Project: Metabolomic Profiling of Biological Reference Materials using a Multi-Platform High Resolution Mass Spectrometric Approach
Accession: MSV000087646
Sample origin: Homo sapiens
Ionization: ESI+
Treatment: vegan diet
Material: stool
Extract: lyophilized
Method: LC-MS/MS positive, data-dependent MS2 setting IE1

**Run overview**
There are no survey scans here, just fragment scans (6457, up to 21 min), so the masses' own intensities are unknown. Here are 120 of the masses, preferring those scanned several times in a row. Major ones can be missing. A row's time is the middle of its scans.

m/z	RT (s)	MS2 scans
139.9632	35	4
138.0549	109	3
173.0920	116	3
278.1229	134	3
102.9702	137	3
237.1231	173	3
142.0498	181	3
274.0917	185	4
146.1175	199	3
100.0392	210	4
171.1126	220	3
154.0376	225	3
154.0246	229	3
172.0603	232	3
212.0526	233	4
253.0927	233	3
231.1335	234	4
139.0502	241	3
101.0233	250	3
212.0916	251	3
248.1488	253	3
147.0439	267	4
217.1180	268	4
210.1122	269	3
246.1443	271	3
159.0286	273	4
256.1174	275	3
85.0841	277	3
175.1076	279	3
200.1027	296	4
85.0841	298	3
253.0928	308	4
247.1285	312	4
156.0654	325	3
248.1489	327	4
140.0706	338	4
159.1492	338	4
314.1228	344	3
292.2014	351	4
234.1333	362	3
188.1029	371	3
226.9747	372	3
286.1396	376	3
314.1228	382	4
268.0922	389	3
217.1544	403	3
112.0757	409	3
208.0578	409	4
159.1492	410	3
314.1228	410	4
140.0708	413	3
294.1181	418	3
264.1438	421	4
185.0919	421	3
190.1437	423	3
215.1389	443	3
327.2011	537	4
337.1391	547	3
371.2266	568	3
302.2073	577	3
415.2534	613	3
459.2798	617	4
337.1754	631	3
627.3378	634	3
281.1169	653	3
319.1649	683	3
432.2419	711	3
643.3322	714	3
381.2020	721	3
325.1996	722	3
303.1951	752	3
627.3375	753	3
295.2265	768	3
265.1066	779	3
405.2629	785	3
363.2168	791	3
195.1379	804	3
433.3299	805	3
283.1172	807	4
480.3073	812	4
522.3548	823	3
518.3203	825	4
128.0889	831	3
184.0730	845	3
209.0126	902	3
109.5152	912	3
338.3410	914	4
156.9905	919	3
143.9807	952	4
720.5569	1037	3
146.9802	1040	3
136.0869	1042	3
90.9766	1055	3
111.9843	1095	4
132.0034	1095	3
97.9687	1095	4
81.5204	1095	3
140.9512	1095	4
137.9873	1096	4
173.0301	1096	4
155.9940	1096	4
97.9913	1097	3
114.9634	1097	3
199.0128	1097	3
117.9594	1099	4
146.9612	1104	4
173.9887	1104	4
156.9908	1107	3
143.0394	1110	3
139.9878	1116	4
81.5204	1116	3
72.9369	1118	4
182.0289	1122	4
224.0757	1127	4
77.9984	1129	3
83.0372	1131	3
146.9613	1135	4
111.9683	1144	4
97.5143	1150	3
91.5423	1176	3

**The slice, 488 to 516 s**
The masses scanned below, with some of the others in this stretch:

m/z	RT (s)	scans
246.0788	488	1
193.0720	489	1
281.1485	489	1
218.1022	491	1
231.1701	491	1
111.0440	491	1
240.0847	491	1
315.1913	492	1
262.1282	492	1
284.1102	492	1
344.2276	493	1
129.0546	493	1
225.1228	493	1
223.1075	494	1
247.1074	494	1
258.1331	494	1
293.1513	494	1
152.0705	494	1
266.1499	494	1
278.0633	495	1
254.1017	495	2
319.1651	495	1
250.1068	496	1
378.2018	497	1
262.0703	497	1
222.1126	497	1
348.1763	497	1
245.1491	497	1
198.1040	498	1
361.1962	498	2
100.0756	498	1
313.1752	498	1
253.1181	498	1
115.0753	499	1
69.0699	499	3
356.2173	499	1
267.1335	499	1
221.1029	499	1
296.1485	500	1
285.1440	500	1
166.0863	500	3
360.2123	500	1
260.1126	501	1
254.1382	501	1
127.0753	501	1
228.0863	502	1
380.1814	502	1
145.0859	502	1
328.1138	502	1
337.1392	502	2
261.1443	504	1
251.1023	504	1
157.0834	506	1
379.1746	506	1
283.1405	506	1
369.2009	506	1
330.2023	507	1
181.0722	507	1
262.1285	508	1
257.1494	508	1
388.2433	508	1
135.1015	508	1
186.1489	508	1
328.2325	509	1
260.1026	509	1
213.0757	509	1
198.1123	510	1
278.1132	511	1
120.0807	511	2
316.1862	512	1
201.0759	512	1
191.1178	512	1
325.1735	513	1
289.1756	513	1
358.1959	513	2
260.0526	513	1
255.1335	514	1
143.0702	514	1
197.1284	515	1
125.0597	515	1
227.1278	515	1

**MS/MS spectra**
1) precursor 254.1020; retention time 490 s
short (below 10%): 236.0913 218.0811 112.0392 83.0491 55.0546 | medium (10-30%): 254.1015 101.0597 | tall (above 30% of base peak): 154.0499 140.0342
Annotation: Peaks explained: 154.0499 C7H8NO3+, 140.0342 C6H6NO3+, 101.0597 C5H9O2+, 55.0546 C4H7+. Ion formula C12H16NO5+; adduct and structure open. Confidence 0.99. Likely class: Pyridines and derivatives.

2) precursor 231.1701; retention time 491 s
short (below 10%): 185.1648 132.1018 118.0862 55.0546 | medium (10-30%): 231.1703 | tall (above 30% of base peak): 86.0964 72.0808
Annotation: Tentatively ValylIsoleucine, CCC(C)C(NC(=O)C(N)C(C)C)C(=O)O or a related isomer (C11H22N2O3, [M+H]+). Confidence 0.55. Likely class: Carboxylic acids and derivatives.

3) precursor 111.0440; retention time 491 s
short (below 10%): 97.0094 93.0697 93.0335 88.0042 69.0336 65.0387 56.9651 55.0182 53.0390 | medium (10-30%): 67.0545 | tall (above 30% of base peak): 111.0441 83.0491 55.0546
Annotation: Assigned ions: 83.0491 C5H7O+, 67.0545 C5H7+, 55.0546 C4H7+. Ion formula C6H7O2+; adduct and structure open. Possibly formed in the source. Confidence 1.00.

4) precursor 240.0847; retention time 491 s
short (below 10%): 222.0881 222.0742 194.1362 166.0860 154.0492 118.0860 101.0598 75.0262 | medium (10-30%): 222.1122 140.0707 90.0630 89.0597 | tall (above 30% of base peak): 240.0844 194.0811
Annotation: Ion formula probably C9H15NNaO5+. This ion alone may not settle the call.

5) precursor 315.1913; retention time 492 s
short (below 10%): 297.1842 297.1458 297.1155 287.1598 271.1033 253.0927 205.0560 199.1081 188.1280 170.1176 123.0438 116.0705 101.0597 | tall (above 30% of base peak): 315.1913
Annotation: Neutral losses: C2H4 to 287.1598. Ion formula probably C15H27N2O5+. This scan alone may not settle the call.

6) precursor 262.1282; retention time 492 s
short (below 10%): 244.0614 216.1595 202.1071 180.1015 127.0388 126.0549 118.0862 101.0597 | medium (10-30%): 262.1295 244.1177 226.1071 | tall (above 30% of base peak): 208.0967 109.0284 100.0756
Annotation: Assigned ions: 208.0967 C11H14NO3+, 109.0284 C6H5O2+, 100.0756 C5H10NO+. Likely formula C11H19NO6 ([M+H]+, ion C11H20NO6+). Confidence 0.92.
Chance of each structure for C11H19NO6 [M+H]+: CC(O)(CC(=O)O)CC(=O)NCCCCC(=O)O (in silico) (14%) | none of these (86%)

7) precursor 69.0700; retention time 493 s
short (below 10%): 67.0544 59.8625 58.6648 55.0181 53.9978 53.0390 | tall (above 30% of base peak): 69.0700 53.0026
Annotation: Ion formula probably C5H9+.

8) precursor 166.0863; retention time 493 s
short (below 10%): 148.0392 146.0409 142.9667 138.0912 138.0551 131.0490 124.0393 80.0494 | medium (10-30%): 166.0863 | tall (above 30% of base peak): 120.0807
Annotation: Fragments: 120.0807 C8H10N+, 80.0494 C5H6N+. Ion formula C9H12NO2+; adduct and structure open. Confidence 1.00. Likely class: Carboxylic acids and derivatives. Possibly formed in the source.

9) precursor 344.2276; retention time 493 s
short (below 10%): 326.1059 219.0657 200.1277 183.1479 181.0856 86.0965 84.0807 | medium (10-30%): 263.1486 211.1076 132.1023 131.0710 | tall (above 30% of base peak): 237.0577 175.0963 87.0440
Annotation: By mass alone: 132.1023 C6H14NO2+, 87.0440 C4H7O2+, 86.0965 C5H12N+, 84.0807 C5H10N+. Formula: undetermined. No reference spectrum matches.

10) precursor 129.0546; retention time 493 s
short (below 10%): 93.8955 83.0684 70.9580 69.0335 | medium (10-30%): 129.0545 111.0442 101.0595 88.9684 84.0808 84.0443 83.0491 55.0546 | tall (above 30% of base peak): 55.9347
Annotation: Neutral losses: H2O to 111.0442, CO to 101.0595, CH2O2 to 83.0491, C2H2O3 to 55.0546. By mass alone: 111.0442 C6H7O2+, 101.0595 C5H9O2+, 84.0443 C4H6NO+, 83.0491 C5H7O+, 55.0546 C4H7+. Formula: undetermined. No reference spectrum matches.

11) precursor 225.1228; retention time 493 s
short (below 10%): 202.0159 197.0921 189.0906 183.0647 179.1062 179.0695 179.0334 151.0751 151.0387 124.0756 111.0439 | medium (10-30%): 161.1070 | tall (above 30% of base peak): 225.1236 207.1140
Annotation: Neutral losses: CH2O2 + H2O to 161.1070. Assigned product ions: 197.0921 C9H13N2O3+, 161.1070 C10H13N2+, 111.0439 C6H7O2+. Ion formula probably C11H17N2O3+.

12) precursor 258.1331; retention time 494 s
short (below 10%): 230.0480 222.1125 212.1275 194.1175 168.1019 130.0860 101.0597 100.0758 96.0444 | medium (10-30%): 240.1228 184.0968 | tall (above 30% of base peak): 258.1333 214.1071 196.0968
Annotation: Fragment formulas: 240.1228 C12H18NO4+, 214.1071 C10H16NO4+, 196.0968 C10H14NO3+, 194.1175 C11H16NO2+, 184.0968 C9H14NO3+, 96.0444 C5H6NO+. Likely formula C12H19NO5 ([M+H]+, ion C12H20NO5+). Confidence 0.81.

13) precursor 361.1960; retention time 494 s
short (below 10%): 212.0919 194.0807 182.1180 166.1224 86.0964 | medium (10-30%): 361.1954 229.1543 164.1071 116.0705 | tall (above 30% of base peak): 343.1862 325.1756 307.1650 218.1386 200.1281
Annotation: Assigned product ions: 343.1862 C16H27N2O6+, 325.1756 C16H25N2O5+, 307.1650 C16H23N2O4+, 200.1281 C10H18NO3+. Likely formula C16H28N2O7 ([M+H]+, ion C16H29N2O7+). Confidence 0.79. Likely class: Carboxylic acids and derivatives.

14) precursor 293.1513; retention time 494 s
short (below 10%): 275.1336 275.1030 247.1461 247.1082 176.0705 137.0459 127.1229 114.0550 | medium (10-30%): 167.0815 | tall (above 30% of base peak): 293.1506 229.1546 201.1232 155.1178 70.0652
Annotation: By mass alone: 167.0815 C8H11N2O2+, 155.1178 C8H15N2O+, 127.1229 C7H15N2+, 114.0550 C5H8NO2+, 70.0652 C4H8N+. Commonly read as 70.0652 (proline immonium), though other structures fit. Formula: undetermined. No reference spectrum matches.

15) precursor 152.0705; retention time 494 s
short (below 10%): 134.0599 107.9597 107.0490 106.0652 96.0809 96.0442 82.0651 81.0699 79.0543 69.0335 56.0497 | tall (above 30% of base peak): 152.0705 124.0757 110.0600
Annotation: Assigned product ions: 124.0757 C7H10NO+, 110.0600 C6H8NO+, 96.0809 C6H10N+, 81.0699 C6H9+. Ion formula C8H10NO2+; adduct and structure open. Confidence 1.00.

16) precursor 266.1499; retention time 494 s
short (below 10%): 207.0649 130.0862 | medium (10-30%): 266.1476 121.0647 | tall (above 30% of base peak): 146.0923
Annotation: Fragment formulas: 146.0923 C5H12N3O2+, 121.0647 C8H9O+. Ion formula probably C13H20N3O3+. Confidence 0.71.

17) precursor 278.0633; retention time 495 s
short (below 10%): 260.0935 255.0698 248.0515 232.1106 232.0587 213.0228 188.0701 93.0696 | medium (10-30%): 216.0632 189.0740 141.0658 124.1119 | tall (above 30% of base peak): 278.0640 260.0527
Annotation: Neutral losses: H2O to 260.0527. Ion formula probably C11H13NNaO6+. This ion alone may not settle the call. Confidence 0.85.

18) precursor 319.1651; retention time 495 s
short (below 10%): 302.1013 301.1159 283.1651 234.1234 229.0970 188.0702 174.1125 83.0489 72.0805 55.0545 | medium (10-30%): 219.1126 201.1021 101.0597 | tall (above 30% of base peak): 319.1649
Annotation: Tentative formulas, best first: C17H23N2O4+, score 0.52. If C17H23N2O4+: assigned product ions: 229.0970 C13H13N2O2+, 219.1126 C12H15N2O2+, 201.1021 C12H13N2O+, 174.1125 C8H16NO3+, 101.0597 C5H9O2+, 55.0545 C4H7+. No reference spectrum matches.

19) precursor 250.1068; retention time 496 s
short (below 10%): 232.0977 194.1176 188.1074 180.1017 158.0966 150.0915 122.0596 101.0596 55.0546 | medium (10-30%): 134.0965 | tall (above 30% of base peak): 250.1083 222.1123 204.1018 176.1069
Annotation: Fragment formulas: 222.1123 C12H16NO3+, 204.1018 C12H14NO2+, 176.1069 C11H14NO+, 158.0966 C11H12N+, 134.0965 C9H12N+, 122.0596 C7H8NO+. Ion formula C13H16NO4+; adduct and structure open. Confidence 1.00.

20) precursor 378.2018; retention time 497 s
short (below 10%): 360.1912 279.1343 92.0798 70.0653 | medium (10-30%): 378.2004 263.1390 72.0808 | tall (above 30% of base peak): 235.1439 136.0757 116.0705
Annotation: Peaks explained: 235.1439 C13H19N2O2+, 136.0757 C8H10NO+, 116.0705 C5H10NO2+. Likely formula C19H27N3O5 ([M+H]+, ion C19H28N3O5+). Confidence 1.00. Likely class: Carboxylic acids and derivatives.
Chance of each structure for C19H27N3O5 [M+H]+: Val-Tyr-Pro, CC(C)C(N)C(=O)NC(Cc1ccc(O)cc1)C(=O)N1CCCC1C(=O)O (27%) | Tyr-Val-Pro, CC(C)C(NC(=O)C(N)Cc1ccc(O)cc1)C(=O)N1CCCC1C(=O)O (20%) | none of these (53%)

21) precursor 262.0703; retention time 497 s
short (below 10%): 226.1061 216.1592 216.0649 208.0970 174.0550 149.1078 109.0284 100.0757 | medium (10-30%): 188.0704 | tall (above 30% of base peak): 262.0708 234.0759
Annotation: Peaks explained: 234.0759 C12H12NO4+, 216.0649 C12H10NO3+, 188.0704 C11H10NO2+. Ion C13H12NO5+; neutral C13H11NO5, RDBE 9; structure open.

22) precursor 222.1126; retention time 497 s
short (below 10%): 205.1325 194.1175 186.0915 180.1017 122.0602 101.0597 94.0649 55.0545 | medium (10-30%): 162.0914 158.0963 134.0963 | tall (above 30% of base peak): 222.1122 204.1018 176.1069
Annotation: Assigned ions: 204.1018 C12H14NO2+, 176.1069 C11H14NO+, 158.0963 C11H12N+, 134.0963 C9H12N+. Ion formula C12H16NO3+; adduct and structure open. Confidence 1.00.

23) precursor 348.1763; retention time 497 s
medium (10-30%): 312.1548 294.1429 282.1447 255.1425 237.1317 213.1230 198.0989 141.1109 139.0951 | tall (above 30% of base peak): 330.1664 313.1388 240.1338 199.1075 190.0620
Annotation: Neutral losses: H2O to 330.1664, H2O + NH3 to 313.1388, 2 H2O to 312.1548. Ion formula probably C14H26N3O7+. This scan alone may not settle the call. Confidence 0.57.
Chance of each structure for C14H25N3O7 [M+H]+: Asp-Thr-Leu, CC(C)CC(NC(=O)C(NC(=O)C(N)CC(=O)O)C(C)O)C(=O)O (5%) | Asp-Thr-Ile, CCC(C)C(NC(=O)C(NC(=O)C(N)CC(=O)O)C(C)O)C(=O)O (5%) | none of these (90%)

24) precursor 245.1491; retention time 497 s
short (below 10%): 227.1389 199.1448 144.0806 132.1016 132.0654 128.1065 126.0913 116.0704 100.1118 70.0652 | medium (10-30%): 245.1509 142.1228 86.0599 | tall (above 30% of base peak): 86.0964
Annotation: Fragments: 142.1228 C8H16NO+, 132.0654 C5H10NO3+, 86.0964 C5H12N+, 86.0599 C4H8NO+. Likely formula C11H20N2O4 ([M+H]+, ion C11H21N2O4+). Confidence 0.99. Likely class: Carboxylic acids and derivatives.
Chance of each structure for C11H20N2O4 [M+H]+: CC(C)CC(N)C(=O)N1CC(O)CC1C(=O)O (19%) | isoleucyl-hydroxyproline, CCC(C)C(N)C(=O)N1CC(O)CC1C(=O)O (8%) | none of these (73%)

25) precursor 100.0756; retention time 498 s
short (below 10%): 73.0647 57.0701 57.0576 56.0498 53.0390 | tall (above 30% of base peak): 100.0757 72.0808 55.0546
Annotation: Peaks explained: 72.0808 C4H10N+, 55.0546 C4H7+. Ion formula C5H10NO+; adduct and structure open. Confidence 1.00.

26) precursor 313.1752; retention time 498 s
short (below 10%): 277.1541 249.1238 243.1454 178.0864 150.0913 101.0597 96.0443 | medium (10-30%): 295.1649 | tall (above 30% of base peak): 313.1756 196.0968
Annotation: Ion formula probably C15H25N2O5+. This ion alone may not settle the call. Confidence 0.81.

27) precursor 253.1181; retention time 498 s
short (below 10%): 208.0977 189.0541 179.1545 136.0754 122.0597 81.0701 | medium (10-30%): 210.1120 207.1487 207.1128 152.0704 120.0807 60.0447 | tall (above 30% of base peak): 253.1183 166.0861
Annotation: Neutral losses: HNCO to 210.1120, CH3NO to 208.0977, CH2O2 to 207.1128. Peaks explained: 210.1120 C11H16NO3+, 207.1128 C11H15N2O2+, 166.0861 C9H12NO2+, 152.0704 C8H10NO2+, 120.0807 C8H10N+, 60.0447 C2H6NO+. [M+H]+ of C12H16N2O4; probably Ser-phe, NC(CO)C(=O)NC(Cc1ccccc1)C(=O)O or a near isomer. Confidence 0.76. Likely class: Carboxylic acids and derivatives.

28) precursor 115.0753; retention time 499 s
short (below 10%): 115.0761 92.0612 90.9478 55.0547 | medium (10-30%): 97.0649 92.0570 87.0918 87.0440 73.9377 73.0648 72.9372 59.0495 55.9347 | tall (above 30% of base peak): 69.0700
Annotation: Assigned product ions: 87.0440 C4H7O2+, 73.0648 C4H9O+, 69.0700 C5H9+, 59.0495 C3H7O+. Likely formula C6H10O2 ([M+H]+, ion C6H11O2+). Confidence 0.91.
Chance of each structure for C6H10O2 [M+H]+: Caprolactone, O=C1CCCCCO1 (18%) | 5-Hexanolide, CC1CCCC(=O)O1 (8%) | Gamma-Caprolactone, CCC1CCC(=O)O1 (5%) | none of these (69%)

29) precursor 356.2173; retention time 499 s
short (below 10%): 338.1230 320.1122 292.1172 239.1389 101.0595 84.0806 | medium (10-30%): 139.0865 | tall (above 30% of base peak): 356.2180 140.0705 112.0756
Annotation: Assigned ions: 239.1389 C12H19N2O3+, 140.0705 C7H10NO2+, 139.0865 C7H11N2O+, 112.0756 C6H10NO+, 84.0806 C5H10N+. Likely formula C17H29N3O5 ([M+H]+, ion C17H30N3O5+). Confidence 0.95.

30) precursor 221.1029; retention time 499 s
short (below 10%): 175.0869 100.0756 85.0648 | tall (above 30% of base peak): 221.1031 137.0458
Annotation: Ion formula probably C10H13N4O2+. Confidence 0.83.

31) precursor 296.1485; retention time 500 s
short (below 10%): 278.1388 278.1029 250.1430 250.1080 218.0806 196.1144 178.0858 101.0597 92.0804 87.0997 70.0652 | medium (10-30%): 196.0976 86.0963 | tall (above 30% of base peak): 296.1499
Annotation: Neutral losses: H2O to 278.1388, CH2O2 to 250.1430. Fragments: 278.1388 C15H20NO4+, 196.0976 C10H14NO3+, 101.0597 C5H9O2+, 86.0963 C5H12N+. Ion formula probably C15H22NO5+. Confidence 0.85.

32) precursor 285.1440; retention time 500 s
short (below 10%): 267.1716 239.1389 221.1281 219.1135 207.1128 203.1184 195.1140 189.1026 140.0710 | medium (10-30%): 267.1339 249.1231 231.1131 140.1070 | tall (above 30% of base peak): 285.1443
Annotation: Assigned ions: 267.1339 C13H19N2O4+, 249.1231 C13H17N2O3+, 231.1131 C13H15N2O2+, 221.1281 C12H17N2O2+, 203.1184 C12H15N2O+, 140.1070 C8H14NO+. Likely formula C13H20N2O5 ([M+H]+, ion C13H21N2O5+). Confidence 0.74.

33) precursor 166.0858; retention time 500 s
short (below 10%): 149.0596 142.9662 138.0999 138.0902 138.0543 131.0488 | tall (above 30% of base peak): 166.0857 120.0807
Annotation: Ion formula C9H12NO2+; adduct and structure open. Confidence 1.00.

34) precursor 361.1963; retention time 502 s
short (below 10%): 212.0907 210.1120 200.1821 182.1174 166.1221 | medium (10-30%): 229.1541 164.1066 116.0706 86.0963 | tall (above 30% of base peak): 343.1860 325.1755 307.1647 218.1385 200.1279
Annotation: Peaks explained: 325.1755 C16H25N2O5+, 307.1647 C16H23N2O4+, 200.1279 C10H18NO3+. Likely formula C16H28N2O7 ([M+H]+, ion C16H29N2O7+). Confidence 0.78. Likely class: Carboxylic acids and derivatives.

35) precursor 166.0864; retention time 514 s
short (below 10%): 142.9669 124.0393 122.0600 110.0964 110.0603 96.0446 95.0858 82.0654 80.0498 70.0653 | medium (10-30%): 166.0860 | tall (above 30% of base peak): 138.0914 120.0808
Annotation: Fragment formulas: 138.0914 C8H12NO+, 120.0808 C8H10N+, 110.0964 C7H12N+. Ion formula C9H12NO2+; adduct and structure open. Confidence 1.00.

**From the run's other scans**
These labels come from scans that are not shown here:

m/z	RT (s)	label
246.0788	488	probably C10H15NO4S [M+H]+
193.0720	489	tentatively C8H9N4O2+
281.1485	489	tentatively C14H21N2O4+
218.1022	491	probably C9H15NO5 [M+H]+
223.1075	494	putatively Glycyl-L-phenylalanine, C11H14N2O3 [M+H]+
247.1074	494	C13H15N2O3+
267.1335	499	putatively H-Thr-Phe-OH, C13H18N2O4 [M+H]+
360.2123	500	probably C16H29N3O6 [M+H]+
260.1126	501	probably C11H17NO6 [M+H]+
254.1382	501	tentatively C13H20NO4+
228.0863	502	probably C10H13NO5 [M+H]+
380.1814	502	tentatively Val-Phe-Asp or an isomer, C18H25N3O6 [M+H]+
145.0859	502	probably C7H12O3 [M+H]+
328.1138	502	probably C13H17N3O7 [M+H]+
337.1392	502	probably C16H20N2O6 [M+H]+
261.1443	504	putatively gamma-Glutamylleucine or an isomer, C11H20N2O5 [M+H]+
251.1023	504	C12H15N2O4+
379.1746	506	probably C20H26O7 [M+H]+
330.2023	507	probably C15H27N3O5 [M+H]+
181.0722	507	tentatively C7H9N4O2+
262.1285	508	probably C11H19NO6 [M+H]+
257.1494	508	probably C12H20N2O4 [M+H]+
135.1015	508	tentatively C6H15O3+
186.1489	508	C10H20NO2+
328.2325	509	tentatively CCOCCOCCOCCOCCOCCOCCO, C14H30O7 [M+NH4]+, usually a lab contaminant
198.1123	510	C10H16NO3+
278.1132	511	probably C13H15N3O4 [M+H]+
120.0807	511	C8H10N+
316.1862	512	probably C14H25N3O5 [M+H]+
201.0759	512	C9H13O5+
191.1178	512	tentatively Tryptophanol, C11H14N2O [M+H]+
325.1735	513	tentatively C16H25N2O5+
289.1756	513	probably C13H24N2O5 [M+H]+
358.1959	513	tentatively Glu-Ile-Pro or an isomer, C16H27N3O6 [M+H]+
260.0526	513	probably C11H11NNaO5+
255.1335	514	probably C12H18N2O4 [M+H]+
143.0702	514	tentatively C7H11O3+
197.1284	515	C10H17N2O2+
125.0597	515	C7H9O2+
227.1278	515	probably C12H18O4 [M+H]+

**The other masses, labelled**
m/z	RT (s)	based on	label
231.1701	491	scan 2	tentatively ValylIsoleucine or an isomer, C11H22N2O3 [M+H]+
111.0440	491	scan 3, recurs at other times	C6H7O2+ (perhaps background, or a peak's tail)
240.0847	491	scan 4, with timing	probably [M+Na]+ of the molecule that gives 218.1022 (C9H15NO5)
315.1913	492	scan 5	tentatively C15H27N2O5+
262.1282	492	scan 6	probably C11H19NO6 [M+H]+
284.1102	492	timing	probably [M+Na]+ of the molecule that gives 262.1282 (C11H19NO6)
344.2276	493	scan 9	unknown
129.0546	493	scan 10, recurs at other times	unknown (perhaps background, or a peak's tail)
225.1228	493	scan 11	tentatively C11H17N2O3+
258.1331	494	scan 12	probably C12H19NO5 [M+H]+
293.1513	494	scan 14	unknown
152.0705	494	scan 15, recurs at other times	C8H10NO2+ (perhaps background, or a peak's tail)
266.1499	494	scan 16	tentatively C13H20N3O3+
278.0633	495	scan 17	tentatively C11H13NNaO6+
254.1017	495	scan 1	C12H16NO5+
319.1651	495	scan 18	unknown
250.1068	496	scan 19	C13H16NO4+
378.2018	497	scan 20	probably C19H27N3O5 [M+H]+
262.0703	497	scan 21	C13H12NO5+
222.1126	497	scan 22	C12H16NO3+
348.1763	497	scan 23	tentatively C14H26N3O7+
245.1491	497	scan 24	probably C11H20N2O4 [M+H]+
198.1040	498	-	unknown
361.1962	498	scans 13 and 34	probably C16H28N2O7 [M+H]+
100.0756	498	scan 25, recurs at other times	C5H10NO+ (perhaps background, or a peak's tail)
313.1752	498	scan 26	tentatively C15H25N2O5+
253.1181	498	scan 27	likely Ser-phe or an isomer, C12H16N2O4 [M+H]+
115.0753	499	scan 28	probably C6H10O2 [M+H]+
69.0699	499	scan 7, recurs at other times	tentatively C5H9+ (perhaps background, or a peak's tail)
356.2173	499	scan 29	probably C17H29N3O5 [M+H]+
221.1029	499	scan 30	tentatively C10H13N4O2+
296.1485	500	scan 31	tentatively C15H22NO5+
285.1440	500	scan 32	probably C13H20N2O5 [M+H]+
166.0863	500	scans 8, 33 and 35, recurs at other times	C9H12NO2+ (perhaps background, or a peak's tail)
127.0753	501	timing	probably [M+H-H2O]+ of the molecule that gives 145.0859 (C7H12O3)
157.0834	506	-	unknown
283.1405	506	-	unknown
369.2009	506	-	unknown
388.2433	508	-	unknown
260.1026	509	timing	probably [M+H-H2O]+ of the molecule that gives 278.1132 (C13H15N3O4)
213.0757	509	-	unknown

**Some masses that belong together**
- At 491 s, 2 masses probably come from one molecule, C9H15NO5: 218.1022 [M+H]+ and 240.0847 [M+Na]+.
- At 492 s, 2 masses probably come from one molecule, C11H19NO6: 262.1282 [M+H]+ and 284.1102 [M+Na]+.
- At 502 s, 2 masses probably come from one molecule, C7H12O3: 145.0859 [M+H]+ and 127.0753 [M+H-H2O]+.
- At 511 s, 2 masses probably come from one molecule, C13H15N3O4: 278.1132 [M+H]+ and 260.1026 [M+H-H2O]+.